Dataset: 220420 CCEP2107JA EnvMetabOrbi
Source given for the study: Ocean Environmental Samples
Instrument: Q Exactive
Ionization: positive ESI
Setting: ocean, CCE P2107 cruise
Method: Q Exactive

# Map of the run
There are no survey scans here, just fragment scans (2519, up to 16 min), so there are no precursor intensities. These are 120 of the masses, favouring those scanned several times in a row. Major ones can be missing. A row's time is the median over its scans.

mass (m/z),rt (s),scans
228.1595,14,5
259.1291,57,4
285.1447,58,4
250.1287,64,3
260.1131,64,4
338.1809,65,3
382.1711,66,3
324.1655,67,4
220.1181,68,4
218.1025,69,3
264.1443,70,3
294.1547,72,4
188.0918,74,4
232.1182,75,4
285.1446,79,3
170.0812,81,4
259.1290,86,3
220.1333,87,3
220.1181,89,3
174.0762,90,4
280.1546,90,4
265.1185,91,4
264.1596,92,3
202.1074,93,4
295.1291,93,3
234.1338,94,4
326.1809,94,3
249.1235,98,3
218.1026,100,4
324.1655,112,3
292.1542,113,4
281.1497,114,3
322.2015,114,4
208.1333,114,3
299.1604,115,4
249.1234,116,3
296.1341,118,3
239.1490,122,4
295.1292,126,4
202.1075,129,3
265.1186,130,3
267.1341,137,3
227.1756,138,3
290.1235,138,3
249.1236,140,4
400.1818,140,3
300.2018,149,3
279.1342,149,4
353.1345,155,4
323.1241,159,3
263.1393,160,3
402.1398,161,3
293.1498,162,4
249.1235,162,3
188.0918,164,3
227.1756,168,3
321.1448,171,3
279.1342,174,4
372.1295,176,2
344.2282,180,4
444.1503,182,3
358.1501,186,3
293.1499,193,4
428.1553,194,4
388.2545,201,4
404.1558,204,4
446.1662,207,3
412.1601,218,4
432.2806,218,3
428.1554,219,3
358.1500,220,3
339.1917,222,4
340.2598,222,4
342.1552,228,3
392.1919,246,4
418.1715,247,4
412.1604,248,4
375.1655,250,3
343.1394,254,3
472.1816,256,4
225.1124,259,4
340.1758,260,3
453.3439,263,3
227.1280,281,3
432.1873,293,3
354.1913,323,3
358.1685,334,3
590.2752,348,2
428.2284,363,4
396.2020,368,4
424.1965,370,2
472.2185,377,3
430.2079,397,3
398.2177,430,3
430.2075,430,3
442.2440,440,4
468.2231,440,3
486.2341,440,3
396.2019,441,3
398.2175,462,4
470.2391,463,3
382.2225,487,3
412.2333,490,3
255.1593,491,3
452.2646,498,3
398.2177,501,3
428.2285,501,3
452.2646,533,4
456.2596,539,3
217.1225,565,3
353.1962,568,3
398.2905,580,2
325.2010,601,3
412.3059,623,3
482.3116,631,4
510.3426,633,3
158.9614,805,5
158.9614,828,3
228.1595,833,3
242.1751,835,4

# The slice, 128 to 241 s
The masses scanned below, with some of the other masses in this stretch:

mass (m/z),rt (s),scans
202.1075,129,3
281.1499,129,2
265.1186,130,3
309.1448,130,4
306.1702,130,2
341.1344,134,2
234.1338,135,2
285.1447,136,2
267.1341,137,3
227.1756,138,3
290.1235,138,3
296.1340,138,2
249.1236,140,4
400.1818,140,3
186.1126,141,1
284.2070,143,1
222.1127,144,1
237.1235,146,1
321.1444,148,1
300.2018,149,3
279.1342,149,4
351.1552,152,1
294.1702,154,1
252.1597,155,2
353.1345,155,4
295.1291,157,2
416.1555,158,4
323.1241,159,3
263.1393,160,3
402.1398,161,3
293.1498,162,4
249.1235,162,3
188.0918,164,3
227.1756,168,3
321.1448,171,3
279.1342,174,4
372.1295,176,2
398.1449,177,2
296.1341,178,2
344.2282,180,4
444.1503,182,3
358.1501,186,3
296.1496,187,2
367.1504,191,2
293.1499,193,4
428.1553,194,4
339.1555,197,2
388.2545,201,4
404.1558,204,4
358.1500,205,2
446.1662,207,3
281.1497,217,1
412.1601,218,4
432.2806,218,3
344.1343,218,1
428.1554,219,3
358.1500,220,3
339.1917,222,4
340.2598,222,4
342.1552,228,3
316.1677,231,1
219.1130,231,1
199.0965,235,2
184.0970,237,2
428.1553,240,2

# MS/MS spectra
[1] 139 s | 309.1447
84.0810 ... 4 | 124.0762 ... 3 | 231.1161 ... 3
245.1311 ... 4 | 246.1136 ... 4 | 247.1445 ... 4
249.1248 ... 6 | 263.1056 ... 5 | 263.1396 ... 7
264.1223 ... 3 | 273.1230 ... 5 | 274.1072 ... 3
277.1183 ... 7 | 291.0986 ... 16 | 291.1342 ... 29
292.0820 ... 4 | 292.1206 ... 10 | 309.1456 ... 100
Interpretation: Ion formula C15H21N2O5+; adduct and structure open. Estimated probability 1.00.
Annotated peaks: 84.0810 = C5H10N+ | 124.0762 = C7H10NO+ loss of C8H11NO4 | 246.1136 = C14H16NO3+ loss of CH5NO2 | 247.1445 = C14H19N2O2+ loss of CH2O3 | 263.1396 = C14H19N2O3+ loss of CH2O2 | 264.1223 = C14H18NO4+ loss of CH3NO | 273.1230 = C15H17N2O3+ loss of 2 H2O | 274.1072 = C15H16NO4+ loss of H2O + NH3 | 277.1183 = C14H17N2O4+ loss of CH4O | 291.1342 = C15H19N2O4+ loss of H2O | 309.1456 = C15H21N2O5+ precursor

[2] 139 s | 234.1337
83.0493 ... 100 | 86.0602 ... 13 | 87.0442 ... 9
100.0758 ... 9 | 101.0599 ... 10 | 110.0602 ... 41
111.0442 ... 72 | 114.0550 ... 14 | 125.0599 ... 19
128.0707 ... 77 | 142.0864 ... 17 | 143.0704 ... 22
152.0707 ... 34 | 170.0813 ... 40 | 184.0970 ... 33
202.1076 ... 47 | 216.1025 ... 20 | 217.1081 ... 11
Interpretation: Ion formula C10H20NO5+; adduct and structure open. Estimated probability 1.00. Likely class: Organooxygen compounds.
Annotated peaks: 83.0493 = C5H7O+ loss of C5H13NO4 | 86.0602 = C4H8NO+ loss of C6H12O4 | 87.0442 = C4H7O2+ loss of C6H13NO3 | 100.0758 = C5H10NO+ loss of C5H10O4 | 101.0599 = C5H9O2+ loss of C5H11NO3 | 110.0602 = C6H8NO+ | 111.0442 = C6H7O2+ | 114.0550 = C5H8NO2+ loss of C5H12O3 | 125.0599 = C7H9O2+ | 128.0707 = C6H10NO2+ loss of C4H10O3 | 142.0864 = C7H12NO2+ loss of C3H8O3 | 143.0704 = C7H11O3+ loss of C3H9NO2 | 152.0707 = C8H10NO2+ | 170.0813 = C8H12NO3+ | 184.0970 = C9H14NO3+ | 202.1076 = C9H16NO4+ loss of CH4O | 217.1081 = C10H17O5+ loss of NH3

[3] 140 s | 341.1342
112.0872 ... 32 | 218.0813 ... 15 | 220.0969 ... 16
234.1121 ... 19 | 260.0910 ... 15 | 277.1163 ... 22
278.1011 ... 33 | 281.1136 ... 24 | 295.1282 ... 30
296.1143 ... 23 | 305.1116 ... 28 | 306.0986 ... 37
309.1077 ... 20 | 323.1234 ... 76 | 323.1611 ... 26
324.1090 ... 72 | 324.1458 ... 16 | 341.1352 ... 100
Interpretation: Ion formula C15H21N2O7+; adduct and structure open. Estimated probability 0.99.
Annotated peaks: 218.0813 = C12H12NO3+ loss of C3H9NO4 | 220.0969 = C12H14NO3+ loss of C3H7NO4 | 234.1121 = C13H16NO3+ loss of C2H5NO4 | 260.0910 = C14H14NO4+ | 281.1136 = C13H17N2O5+ loss of C2H4O2 | 295.1282 = C14H19N2O5+ loss of CH2O2 | 309.1077 = C14H17N2O6+ loss of CH4O | 323.1234 = C15H19N2O6+ loss of H2O | 324.1090 = C15H18NO7+ loss of NH3 | 341.1352 = C15H21N2O7+ precursor

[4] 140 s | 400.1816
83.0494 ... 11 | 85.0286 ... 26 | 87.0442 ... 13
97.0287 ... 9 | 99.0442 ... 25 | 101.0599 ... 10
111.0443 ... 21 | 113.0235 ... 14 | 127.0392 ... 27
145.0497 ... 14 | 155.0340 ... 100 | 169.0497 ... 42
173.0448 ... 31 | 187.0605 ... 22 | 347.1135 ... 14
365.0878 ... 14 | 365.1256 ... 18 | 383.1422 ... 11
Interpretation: Ion C15H30NO11+, likely [M+NH4]+ of C15H26O11; structure open. Estimated probability 0.99. Likely class: Organooxygen compounds.
Annotated peaks: 83.0494 = C5H7O+ | 85.0286 = C4H5O2+ | 87.0442 = C4H7O2+ | 97.0287 = C5H5O2+ | 99.0442 = C5H7O2+ | 101.0599 = C5H9O2+ | 111.0443 = C6H7O2+ | 113.0235 = C5H5O3+ | 127.0392 = C6H7O3+ | 145.0497 = C6H9O4+ | 155.0340 = C7H7O4+ | 169.0497 = C8H9O4+ | 173.0448 = C7H9O5+ | 187.0605 = C8H11O5+

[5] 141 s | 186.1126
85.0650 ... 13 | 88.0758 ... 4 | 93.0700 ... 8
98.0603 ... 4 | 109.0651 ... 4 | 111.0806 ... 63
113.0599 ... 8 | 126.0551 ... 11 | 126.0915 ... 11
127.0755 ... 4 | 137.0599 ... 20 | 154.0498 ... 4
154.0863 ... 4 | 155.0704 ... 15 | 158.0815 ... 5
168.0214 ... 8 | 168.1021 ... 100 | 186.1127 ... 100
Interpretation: Ion formula C9H16NO3+; adduct and structure open. Estimated probability 1.00.
Annotated peaks: 85.0650 = C5H9O+ loss of C4H7NO2 | 93.0700 = C7H9+ loss of C2H7NO3 | 109.0651 = C7H9O+ loss of C2H7NO2 | 111.0806 = C7H11O+ loss of C2H5NO2 | 113.0599 = C6H9O2+ loss of C3H7NO | 126.0551 = C6H8NO2+ loss of C3H8O | 126.0915 = C7H12NO+ loss of C2H4O2 | 137.0599 = C8H9O2+ | 155.0704 = C8H11O3+ loss of CH5N | 158.0815 = C7H12NO3+ loss of C2H4 | 168.1021 = C9H14NO2+ loss of H2O | 186.1127 = C9H16NO3+ precursor

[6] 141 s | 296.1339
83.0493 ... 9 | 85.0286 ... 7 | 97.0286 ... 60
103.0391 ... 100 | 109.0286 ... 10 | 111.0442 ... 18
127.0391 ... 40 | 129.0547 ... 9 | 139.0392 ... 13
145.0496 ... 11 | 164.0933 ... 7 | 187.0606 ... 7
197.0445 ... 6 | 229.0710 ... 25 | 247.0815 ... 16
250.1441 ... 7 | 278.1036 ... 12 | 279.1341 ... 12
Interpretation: Ion C11H22NO8+, likely [M+NH4]+ of C11H18O8; structure open. Estimated probability 0.90.
Annotated peaks: 83.0493 = C5H7O+ | 85.0286 = C4H5O2+ | 97.0286 = C5H5O2+ | 103.0391 = C4H7O3+ loss of C7H15NO5 | 109.0286 = C6H5O2+ | 111.0442 = C6H7O2+ | 127.0391 = C6H7O3+ | 129.0547 = C6H9O3+ loss of C5H13NO5 | 139.0392 = C7H7O3+ | 145.0496 = C6H9O4+ loss of C5H13NO4 | 187.0606 = C8H11O5+ | 197.0445 = C9H9O5+ | 229.0710 = C10H13O6+ | 247.0815 = C10H15O7+

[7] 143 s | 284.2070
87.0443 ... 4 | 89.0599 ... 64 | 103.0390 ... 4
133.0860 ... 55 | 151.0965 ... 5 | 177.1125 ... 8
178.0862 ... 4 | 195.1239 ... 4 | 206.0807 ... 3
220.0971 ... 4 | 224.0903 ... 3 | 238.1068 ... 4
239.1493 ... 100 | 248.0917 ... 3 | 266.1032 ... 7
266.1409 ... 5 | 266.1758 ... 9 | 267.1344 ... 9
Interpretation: Ion C12H30NO6+, likely [M+NH4]+ of C12H26O6; structure open. Estimated probability 0.92. Likely class: Organooxygen compounds.
Annotated peaks: 89.0599 = C4H9O2+ | 133.0860 = C6H13O3+ | 151.0965 = C6H15O4+ loss of C6H15NO2 | 239.1493 = C10H23O6+ loss of C2H7N
Chance of each structure for C12H26O6 [M+NH4]+: 41% 3,6,9,12,15-Pentaoxaheptadecan-1-ol, CCOCCOCCOCCOCCOCCO | 59% other

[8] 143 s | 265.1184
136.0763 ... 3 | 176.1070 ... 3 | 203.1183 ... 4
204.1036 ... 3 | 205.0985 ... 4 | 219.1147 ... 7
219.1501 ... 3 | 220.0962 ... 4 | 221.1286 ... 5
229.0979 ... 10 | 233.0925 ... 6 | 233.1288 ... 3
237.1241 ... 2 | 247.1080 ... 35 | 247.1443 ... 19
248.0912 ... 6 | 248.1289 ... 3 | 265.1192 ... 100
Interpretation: Ion formula C13H17N2O4+; adduct and structure open. Estimated probability 1.00.
Annotated peaks: 136.0763 = C8H10NO+ loss of C5H7NO3 | 176.1070 = C11H14NO+ loss of C2H3NO3 | 203.1183 = C12H15N2O+ loss of CH2O3 | 220.0962 = C12H14NO3+ loss of CH3NO | 221.1286 = C12H17N2O2+ loss of CO2 | 229.0979 = C13H13N2O2+ loss of 2 H2O | 233.0925 = C12H13N2O3+ loss of CH4O | 237.1241 = C12H17N2O3+ loss of CO | 247.1080 = C13H15N2O3+ loss of H2O | 248.0912 = C13H14NO4+ loss of NH3 | 265.1192 = C13H17N2O4+ precursor

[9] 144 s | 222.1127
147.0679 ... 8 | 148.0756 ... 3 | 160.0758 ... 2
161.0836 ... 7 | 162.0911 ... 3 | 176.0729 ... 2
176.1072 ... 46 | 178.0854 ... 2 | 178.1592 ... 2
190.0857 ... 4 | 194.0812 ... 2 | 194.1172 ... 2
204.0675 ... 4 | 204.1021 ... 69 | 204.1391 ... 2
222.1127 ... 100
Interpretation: Ion C12H16NO3+, likely [M+H]+ of C12H15NO3; structure open. Estimated probability 0.92.
Annotated peaks: 147.0679 = C9H9NO+• | 148.0756 = C9H10NO+ loss of C3H6O2 | 161.0836 = C10H11NO+• | 162.0911 = C10H12NO+ loss of C2H4O2 | 176.1072 = C11H14NO+ loss of CH2O2 | 190.0857 = C11H12NO2+ loss of CH4O | 204.1021 = C12H14NO2+ loss of H2O | 222.1127 = C12H16NO3+ precursor

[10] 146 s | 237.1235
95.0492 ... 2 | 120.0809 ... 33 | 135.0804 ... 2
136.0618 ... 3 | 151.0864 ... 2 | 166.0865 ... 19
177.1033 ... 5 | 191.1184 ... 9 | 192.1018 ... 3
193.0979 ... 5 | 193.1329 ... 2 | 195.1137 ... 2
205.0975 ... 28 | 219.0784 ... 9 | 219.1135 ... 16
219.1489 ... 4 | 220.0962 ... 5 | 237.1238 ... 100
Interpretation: Ion formula C12H17N2O3+; adduct and structure open. Estimated probability 1.00.
Annotated peaks: 95.0492 = C6H7O+ loss of C6H10N2O2 | 120.0809 = C8H10N+ loss of C4H7NO3 | 135.0804 = C9H11O+ loss of C3H6N2O2 | 151.0864 = C8H11N2O+ loss of C4H6O2 | 166.0865 = C9H12NO2+ loss of C3H5NO | 177.1033 = C10H13N2O+ loss of C2H4O2 | 191.1184 = C11H15N2O+ loss of CH2O2 | 192.1018 = C11H14NO2+ loss of CH3NO | 193.0979 = C10H13N2O2+ loss of C2H4O | 193.1329 = C11H17N2O+ loss of CO2 | 195.1137 = C10H15N2O2+ loss of C2H2O | 205.0975 = C11H13N2O2+ loss of CH4O | 219.1135 = C12H15N2O2+ loss of H2O | 220.0962 = C12H14NO3+ loss of NH3 | 237.1238 = C12H17N2O3+ precursor

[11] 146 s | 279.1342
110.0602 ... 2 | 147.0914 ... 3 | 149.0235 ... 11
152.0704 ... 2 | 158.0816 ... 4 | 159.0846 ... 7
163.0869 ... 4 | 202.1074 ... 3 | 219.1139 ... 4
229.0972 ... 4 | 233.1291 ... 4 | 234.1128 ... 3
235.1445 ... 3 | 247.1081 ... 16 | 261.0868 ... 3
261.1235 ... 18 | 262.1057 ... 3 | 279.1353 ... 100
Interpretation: Ion formula C14H19N2O4+; adduct and structure open. Estimated probability 0.95.
Annotated peaks: 110.0602 = C6H8NO+ loss of C8H11NO3 | 147.0914 = C9H11N2+ loss of C5H8O4 | 149.0235 = C8H5O3+ loss of C6H14N2O | 152.0704 = C8H10NO2+ loss of C6H9NO2 | 158.0816 = C7H12NO3+ loss of C7H7NO | 163.0869 = C9H11N2O+ loss of C5H8O3 | 202.1074 = C9H16NO4+ loss of C5H3N | 219.1139 = C12H15N2O2+ loss of C2H4O2 | 229.0972 = C13H13N2O2+ | 233.1291 = C13H17N2O2+ loss of CH2O2 | 234.1128 = C13H16NO3+ loss of CH3NO | 235.1445 = C13H19N2O2+ loss of CO2 | 247.1081 = C13H15N2O3+ loss of CH4O | 261.1235 = C14H17N2O3+ loss of H2O | 279.1353 = C14H19N2O4+ precursor

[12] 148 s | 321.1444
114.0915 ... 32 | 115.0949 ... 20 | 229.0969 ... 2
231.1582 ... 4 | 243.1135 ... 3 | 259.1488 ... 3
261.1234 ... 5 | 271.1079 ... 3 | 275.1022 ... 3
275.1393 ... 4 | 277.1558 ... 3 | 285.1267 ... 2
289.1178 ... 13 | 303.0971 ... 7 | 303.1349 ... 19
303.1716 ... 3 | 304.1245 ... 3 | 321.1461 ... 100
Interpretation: Ion formula C16H21N2O5+; adduct and structure open. Estimated probability 0.99.
Annotated peaks: 114.0915 = C6H12NO+ | 229.0969 = C13H13N2O2+ loss of C3H8O3 | 243.1135 = C14H15N2O2+ loss of C2H6O3 | 261.1234 = C14H17N2O3+ loss of C2H4O2 | 271.1079 = C15H15N2O3+ | 275.1022 = C14H15N2O4+ loss of C2H6O | 275.1393 = C15H19N2O3+ loss of CH2O2 | 277.1558 = C15H21N2O3+ loss of CO2 | 289.1178 = C15H17N2O4+ loss of CH4O | 303.1349 = C16H19N2O4+ loss of H2O | 321.1461 = C16H21N2O5+ precursor

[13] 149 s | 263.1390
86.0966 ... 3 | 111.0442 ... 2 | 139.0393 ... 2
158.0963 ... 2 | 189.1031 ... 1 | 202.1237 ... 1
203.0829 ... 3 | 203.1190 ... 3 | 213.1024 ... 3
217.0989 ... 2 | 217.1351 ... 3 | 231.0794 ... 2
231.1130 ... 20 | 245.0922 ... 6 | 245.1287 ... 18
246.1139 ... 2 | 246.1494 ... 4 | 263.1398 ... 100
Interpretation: Ion formula C14H19N2O3+; adduct and structure open. Estimated probability 1.00.
Annotated peaks: 86.0966 = C5H12N+ loss of C9H7NO3 | 111.0442 = C6H7O2+ loss of C8H12N2O | 139.0393 = C7H7O3+ loss of C7H12N2 | 158.0963 = C11H12N+ loss of C3H7NO3 | 189.1031 = C11H13N2O+ loss of C3H6O2 | 202.1237 = C13H16NO+ loss of CH3NO2 | 203.1190 = C12H15N2O+ loss of C2H4O2 | 213.1024 = C13H13N2O+ | 231.1130 = C13H15N2O2+ loss of CH4O | 245.1287 = C14H17N2O2+ loss of H2O | 263.1398 = C14H19N2O3+ precursor

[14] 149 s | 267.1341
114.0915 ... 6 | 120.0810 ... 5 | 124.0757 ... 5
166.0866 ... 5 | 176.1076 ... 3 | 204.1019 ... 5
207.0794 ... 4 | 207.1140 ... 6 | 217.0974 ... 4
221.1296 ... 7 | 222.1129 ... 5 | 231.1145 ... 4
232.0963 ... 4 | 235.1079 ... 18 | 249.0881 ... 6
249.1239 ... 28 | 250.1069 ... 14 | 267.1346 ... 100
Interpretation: Ion formula C13H19N2O4+; adduct and structure open. Estimated probability 0.92.
Annotated peaks: 114.0915 = C6H12NO+ loss of C7H7NO3 | 120.0810 = C8H10N+ loss of C5H9NO4 | 124.0757 = C7H10NO+ loss of C6H9NO3 | 166.0866 = C9H12NO2+ loss of C4H7NO2 | 176.1076 = C11H14NO+ loss of C2H5NO3 | 204.1019 = C12H14NO2+ loss of CH5NO2 | 207.1140 = C11H15N2O2+ loss of C2H4O2 | 217.0974 = C12H13N2O2+ | 221.1296 = C12H17N2O2+ loss of CH2O2 | 222.1129 = C12H16NO3+ loss of CH3NO | 232.0963 = C13H14NO3+ loss of H2O + NH3 | 235.1079 = C12H15N2O3+ loss of CH4O | 249.1239 = C13H17N2O3+ loss of H2O | 250.1069 = C13H16NO4+ loss of NH3 | 267.1346 = C13H19N2O4+ precursor

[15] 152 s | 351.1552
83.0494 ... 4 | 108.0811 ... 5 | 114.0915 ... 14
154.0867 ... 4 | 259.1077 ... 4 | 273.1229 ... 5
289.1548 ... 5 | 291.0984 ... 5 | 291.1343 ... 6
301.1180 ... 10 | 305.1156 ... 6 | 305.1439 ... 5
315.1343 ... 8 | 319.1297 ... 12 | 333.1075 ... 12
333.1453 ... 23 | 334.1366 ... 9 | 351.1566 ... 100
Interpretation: Ion formula C17H23N2O6+; adduct and structure open. Estimated probability 0.91.
Annotated peaks: 83.0494 = C5H7O+ | 108.0811 = C7H10N+ | 114.0915 = C6H12NO+ | 154.0867 = C8H12NO2+ loss of C9H11NO4 | 259.1077 = C14H15N2O3+ loss of C3H8O3 | 273.1229 = C15H17N2O3+ loss of C2H6O3 | 289.1548 = C16H21N2O3+ loss of CH2O3 | 291.0984 = C14H15N2O5+ loss of C3H8O | 291.1343 = C15H19N2O4+ loss of C2H4O2 | 301.1180 = C16H17N2O4+ | 315.1343 = C17H19N2O4+ loss of 2 H2O | 319.1297 = C16H19N2O5+ loss of CH4O | 333.1453 = C17H21N2O5+ loss of H2O | 351.1566 = C17H23N2O6+ precursor

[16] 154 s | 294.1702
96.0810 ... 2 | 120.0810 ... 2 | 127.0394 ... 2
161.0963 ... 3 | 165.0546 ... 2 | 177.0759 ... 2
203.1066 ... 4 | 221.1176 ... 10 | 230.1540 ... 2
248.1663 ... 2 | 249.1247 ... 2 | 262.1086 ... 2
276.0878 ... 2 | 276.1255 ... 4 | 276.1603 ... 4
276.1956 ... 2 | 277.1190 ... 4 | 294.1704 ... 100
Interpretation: Ion formula C16H24NO4+; adduct and structure open. Estimated probability 0.97.
Annotated peaks: 96.0810 = C6H10N+ loss of C10H14O4 | 120.0810 = C8H10N+ loss of C8H14O4 | 127.0394 = C6H7O3+ loss of C10H17NO | 161.0963 = C11H13O+ loss of C5H11NO3 | 165.0546 = C9H9O3+ loss of C7H15NO | 203.1066 = C13H15O2+ loss of C3H9NO2 | 221.1176 = C13H17O3+ loss of C3H7NO | 230.1540 = C15H20NO+ loss of CH2O2 + H2O | 276.1603 = C16H22NO3+ loss of H2O | 294.1704 = C16H24NO4+ precursor

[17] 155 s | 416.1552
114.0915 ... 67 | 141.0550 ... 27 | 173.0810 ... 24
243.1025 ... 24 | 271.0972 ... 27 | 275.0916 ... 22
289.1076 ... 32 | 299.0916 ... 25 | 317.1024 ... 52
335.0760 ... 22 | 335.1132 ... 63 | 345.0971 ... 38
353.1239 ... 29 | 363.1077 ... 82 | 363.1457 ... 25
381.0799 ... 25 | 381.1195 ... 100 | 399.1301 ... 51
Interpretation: Ion formula C18H26NO10+; adduct and structure open. Estimated probability 1.00.
Annotated peaks: 141.0550 = C7H9O3+ | 173.0810 = C8H13O4+ | 243.1025 = C15H15O3+ | 271.0972 = C16H15O4+ | 275.0916 = C15H15O5+ | 289.1076 = C16H17O5+ | 299.0916 = C17H15O5+ | 317.1024 = C17H17O6+ | 335.0760 = C16H15O8+ | 335.1132 = C17H19O7+ | 345.0971 = C18H17O7+ | 353.1239 = C17H21O8+ loss of CH5NO2 | 363.1077 = C18H19O8+ loss of 2 H2O + NH3 | 381.1195 = C18H21O9+ loss of H2O + NH3 | 399.1301 = C18H23O10+ loss of NH3

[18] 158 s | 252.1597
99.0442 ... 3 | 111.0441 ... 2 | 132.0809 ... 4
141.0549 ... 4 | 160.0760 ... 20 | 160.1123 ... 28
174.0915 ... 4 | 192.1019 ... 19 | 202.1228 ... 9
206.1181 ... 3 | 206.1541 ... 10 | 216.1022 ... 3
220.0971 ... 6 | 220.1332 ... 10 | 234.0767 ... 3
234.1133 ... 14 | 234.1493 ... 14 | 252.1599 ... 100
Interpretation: Ion C14H22NO3+, likely [M+H]+ of C14H21NO3; structure open. Estimated probability 0.90.
Annotated peaks: 99.0442 = C5H7O2+ loss of C9H15NO | 111.0441 = C6H7O2+ loss of C8H15NO | 132.0809 = C9H10N+ loss of C5H12O3 | 141.0549 = C7H9O3+ loss of C7H13N | 160.1123 = C11H14N+ loss of C3H8O3 | 174.0915 = C11H12NO+ | 192.1019 = C11H14NO2+ loss of C3H8O | 202.1228 = C13H16NO+ | 206.1181 = C12H16NO2+ loss of C2H6O | 206.1541 = C13H20NO+ loss of CH2O2 | 220.1332 = C13H18NO2+ loss of CH4O | 234.1493 = C14H20NO2+ loss of H2O | 252.1599 = C14H22NO3+ precursor

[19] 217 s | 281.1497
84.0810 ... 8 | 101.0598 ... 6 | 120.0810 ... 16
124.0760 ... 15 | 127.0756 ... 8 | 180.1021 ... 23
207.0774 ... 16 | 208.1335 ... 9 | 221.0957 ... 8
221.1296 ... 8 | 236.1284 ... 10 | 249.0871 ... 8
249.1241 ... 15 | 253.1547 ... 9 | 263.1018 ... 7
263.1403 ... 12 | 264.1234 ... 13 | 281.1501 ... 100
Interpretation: Ion C14H21N2O4+, likely [M+H]+ of C14H20N2O4; structure open. Estimated probability 0.84. Likely class: Carboxylic acids and derivatives.
Annotated peaks: 84.0810 = C5H10N+ loss of C9H11NO4 | 101.0598 = C5H9O2+ loss of C9H12N2O2 | 120.0810 = C8H10N+ loss of C6H11NO4 | 124.0760 = C7H10NO+ loss of C7H11NO3 | 127.0756 = C7H11O2+ loss of C7H10N2O2 | 180.1021 = C10H14NO2+ loss of C4H7NO2 | 207.0774 = C10H11N2O3+ loss of C4H10O | 208.1335 = C12H18NO2+ loss of C2H3NO2 | 221.1296 = C12H17N2O2+ loss of C2H4O2 | 236.1284 = C13H18NO3+ loss of CH3NO | 249.1241 = C13H17N2O3+ loss of CH4O | 253.1547 = C13H21N2O3+ loss of CO | 264.1234 = C14H18NO4+ loss of NH3 | 281.1501 = C14H21N2O4+ precursor

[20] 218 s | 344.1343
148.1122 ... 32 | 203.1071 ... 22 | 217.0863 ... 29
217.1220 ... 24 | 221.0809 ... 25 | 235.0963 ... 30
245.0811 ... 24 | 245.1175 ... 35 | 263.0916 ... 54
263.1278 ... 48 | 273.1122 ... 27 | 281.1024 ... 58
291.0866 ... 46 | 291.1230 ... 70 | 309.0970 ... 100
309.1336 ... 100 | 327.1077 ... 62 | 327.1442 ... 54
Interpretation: Ion formula C15H22NO8+; adduct and structure open. Estimated probability 1.00.
Annotated peaks: 203.1071 = C13H15O2+ loss of C2H7NO6 | 217.0863 = C13H13O3+ | 217.1220 = C14H17O2+ loss of CH5NO6 | 221.0809 = C12H13O4+ loss of C3H9NO4 | 235.0963 = C13H15O4+ loss of C2H7NO4 | 245.0811 = C14H13O4+ | 263.0916 = C14H15O5+ | 281.1024 = C14H17O6+ loss of CH5NO2 | 291.0866 = C15H15O6+ loss of 2 H2O + NH3 | 309.0970 = C15H17O7+ loss of H2O + NH3 | 327.1077 = C15H19O8+ loss of NH3

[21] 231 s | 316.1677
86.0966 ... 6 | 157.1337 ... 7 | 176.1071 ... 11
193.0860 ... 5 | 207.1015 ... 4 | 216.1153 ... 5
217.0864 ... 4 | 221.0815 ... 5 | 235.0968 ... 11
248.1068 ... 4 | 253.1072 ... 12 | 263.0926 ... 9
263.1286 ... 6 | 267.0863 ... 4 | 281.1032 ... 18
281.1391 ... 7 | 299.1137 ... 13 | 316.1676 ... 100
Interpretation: Likely calcium adduct ion: CaC13H28N2O4+. Estimated probability 0.63.

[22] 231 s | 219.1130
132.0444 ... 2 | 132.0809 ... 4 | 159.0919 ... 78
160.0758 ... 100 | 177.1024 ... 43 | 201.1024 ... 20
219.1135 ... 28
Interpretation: Ion C12H15N2O2+, likely [M+H]+ of C12H14N2O2; structure open. Estimated probability 1.00. Likely class: Indoles and derivatives.
Annotated peaks: 132.0809 = C9H10N+ loss of C3H5NO2 | 159.0919 = C10H11N2+ loss of C2H4O2 | 160.0758 = C10H10NO+ loss of C2H5NO | 177.1024 = C10H13N2O+ loss of C2H2O | 201.1024 = C12H13N2O+ loss of H2O | 219.1135 = C12H15N2O2+ precursor
Chance of each structure for C12H14N2O2 [M+H]+: 11% N-Acetylserotonin, CC(=O)NCCc1c[nH]c2ccc(O)cc12 | 3% 3a-acetoxyl-1,2,3,3a,8,8a-hexahydropyrrolo-[2,3-b]indol, CC(=O)OC12CCNC1Nc1ccccc12 | 86% other

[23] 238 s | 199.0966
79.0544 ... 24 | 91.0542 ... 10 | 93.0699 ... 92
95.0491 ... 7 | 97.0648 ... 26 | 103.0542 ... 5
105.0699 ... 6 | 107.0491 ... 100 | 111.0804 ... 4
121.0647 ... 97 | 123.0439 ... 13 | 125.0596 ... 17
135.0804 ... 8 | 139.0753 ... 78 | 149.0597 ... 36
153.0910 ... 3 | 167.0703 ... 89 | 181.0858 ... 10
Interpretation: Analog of Methyl caffeate (COC(=O)C=Cc1ccc(O)c(O)c1); mass difference +4.0313, +H4. (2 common, 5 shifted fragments) Formula C10H14O4, [M+H]+. The link is tentative.
Annotated peaks: 79.0544 = C6H7+ loss of C4H8O4 | 91.0542 = C7H7+ loss of C3H8O4 | 93.0699 = C7H9+ loss of C3H6O4 | 107.0491 = C7H7O+ loss of C3H8O3 | 111.0804 = C7H11O+ loss of C3H4O3 | 121.0647 = C8H9O+ loss of C2H6O3 | 139.0753 = C8H11O2+ loss of C2H4O2 | 149.0597 = C9H9O2+ | 167.0703 = C9H11O3+ loss of CH4O

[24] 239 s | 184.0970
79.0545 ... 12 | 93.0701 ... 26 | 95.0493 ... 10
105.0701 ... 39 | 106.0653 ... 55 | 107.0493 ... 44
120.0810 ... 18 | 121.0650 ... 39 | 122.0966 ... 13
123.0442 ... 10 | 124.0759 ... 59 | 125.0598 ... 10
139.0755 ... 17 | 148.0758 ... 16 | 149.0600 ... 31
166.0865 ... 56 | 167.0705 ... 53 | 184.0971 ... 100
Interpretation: Ion formula C9H14NO3+; adduct and structure open. Estimated probability 0.99.
Annotated peaks: 79.0545 = C6H7+ loss of C3H7NO3 | 93.0701 = C7H9+ loss of C2H5NO3 | 95.0493 = C6H7O+ loss of C3H7NO2 | 105.0701 = C8H9+ loss of CH5NO3 | 106.0653 = C7H8N+ loss of C2H6O3 | 107.0493 = C7H7O+ loss of C2H7NO2 | 120.0810 = C8H10N+ loss of CH2O2 + H2O | 121.0650 = C8H9O+ loss of CH5NO2 | 122.0966 = C8H12N+ loss of CH2O3 | 123.0442 = C7H7O2+ loss of C2H7NO | 124.0759 = C7H10NO+ loss of C2H4O2 | 125.0598 = C7H9O2+ loss of C2H5NO | 139.0755 = C8H11O2+ loss of CH3NO | 148.0758 = C9H10NO+ loss of 2 H2O | 149.0600 = C9H9O2+ loss of H2O + NH3 | 166.0865 = C9H12NO2+ loss of H2O | 167.0705 = C9H11O3+ loss of NH3 | 184.0971 = C9H14NO3+ precursor

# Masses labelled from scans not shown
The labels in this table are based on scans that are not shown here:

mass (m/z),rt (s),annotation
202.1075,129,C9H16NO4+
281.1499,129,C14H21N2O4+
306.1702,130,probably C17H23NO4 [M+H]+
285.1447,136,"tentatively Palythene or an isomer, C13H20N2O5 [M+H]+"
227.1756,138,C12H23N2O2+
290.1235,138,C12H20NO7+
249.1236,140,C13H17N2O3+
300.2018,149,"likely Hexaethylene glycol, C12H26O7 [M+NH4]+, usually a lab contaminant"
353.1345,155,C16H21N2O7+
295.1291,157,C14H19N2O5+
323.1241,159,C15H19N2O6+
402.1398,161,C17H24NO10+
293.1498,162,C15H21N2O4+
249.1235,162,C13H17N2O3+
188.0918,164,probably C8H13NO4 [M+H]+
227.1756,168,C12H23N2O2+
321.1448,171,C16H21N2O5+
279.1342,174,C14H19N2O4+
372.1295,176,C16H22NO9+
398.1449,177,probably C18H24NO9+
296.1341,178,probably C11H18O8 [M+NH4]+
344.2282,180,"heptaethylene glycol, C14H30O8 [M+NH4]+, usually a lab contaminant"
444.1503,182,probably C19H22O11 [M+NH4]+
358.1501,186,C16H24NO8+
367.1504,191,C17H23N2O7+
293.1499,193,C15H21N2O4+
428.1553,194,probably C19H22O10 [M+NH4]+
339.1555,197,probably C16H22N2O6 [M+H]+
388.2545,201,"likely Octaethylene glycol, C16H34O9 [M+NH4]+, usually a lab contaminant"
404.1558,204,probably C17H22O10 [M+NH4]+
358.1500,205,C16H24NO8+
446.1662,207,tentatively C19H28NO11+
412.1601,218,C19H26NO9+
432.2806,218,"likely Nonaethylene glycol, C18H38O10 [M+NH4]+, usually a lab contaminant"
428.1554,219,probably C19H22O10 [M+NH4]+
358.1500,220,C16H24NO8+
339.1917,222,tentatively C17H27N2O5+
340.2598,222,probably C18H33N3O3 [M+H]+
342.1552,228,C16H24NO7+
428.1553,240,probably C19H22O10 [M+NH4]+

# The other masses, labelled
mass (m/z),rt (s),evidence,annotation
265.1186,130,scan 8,C13H17N2O4+
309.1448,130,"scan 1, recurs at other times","C15H21N2O5+ (perhaps background, or a peak's tail)"
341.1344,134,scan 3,C15H21N2O7+
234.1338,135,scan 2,C10H20NO5+
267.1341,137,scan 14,C13H19N2O4+
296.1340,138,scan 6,probably C11H18O8 [M+NH4]+
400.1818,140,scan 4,probably C15H26O11 [M+NH4]+
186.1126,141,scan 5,C9H16NO3+
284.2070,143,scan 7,probably C12H26O6 [M+NH4]+
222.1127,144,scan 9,probably C12H15NO3 [M+H]+
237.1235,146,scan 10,C12H17N2O3+
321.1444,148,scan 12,C16H21N2O5+
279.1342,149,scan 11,C14H19N2O4+
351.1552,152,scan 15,C17H23N2O6+
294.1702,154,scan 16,C16H24NO4+
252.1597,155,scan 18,probably C14H21NO3 [M+H]+
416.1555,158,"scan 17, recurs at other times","C18H26NO10+ (perhaps background, or a peak's tail)"
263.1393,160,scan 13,C14H19N2O3+
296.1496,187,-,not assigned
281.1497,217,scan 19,probably C14H20N2O4 [M+H]+
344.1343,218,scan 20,C15H22NO8+
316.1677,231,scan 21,probably a calcium adduct ion
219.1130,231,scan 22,probably C12H14N2O2 [M+H]+
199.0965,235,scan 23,probably C10H14O4 [M+H]+
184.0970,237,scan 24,C9H14NO3+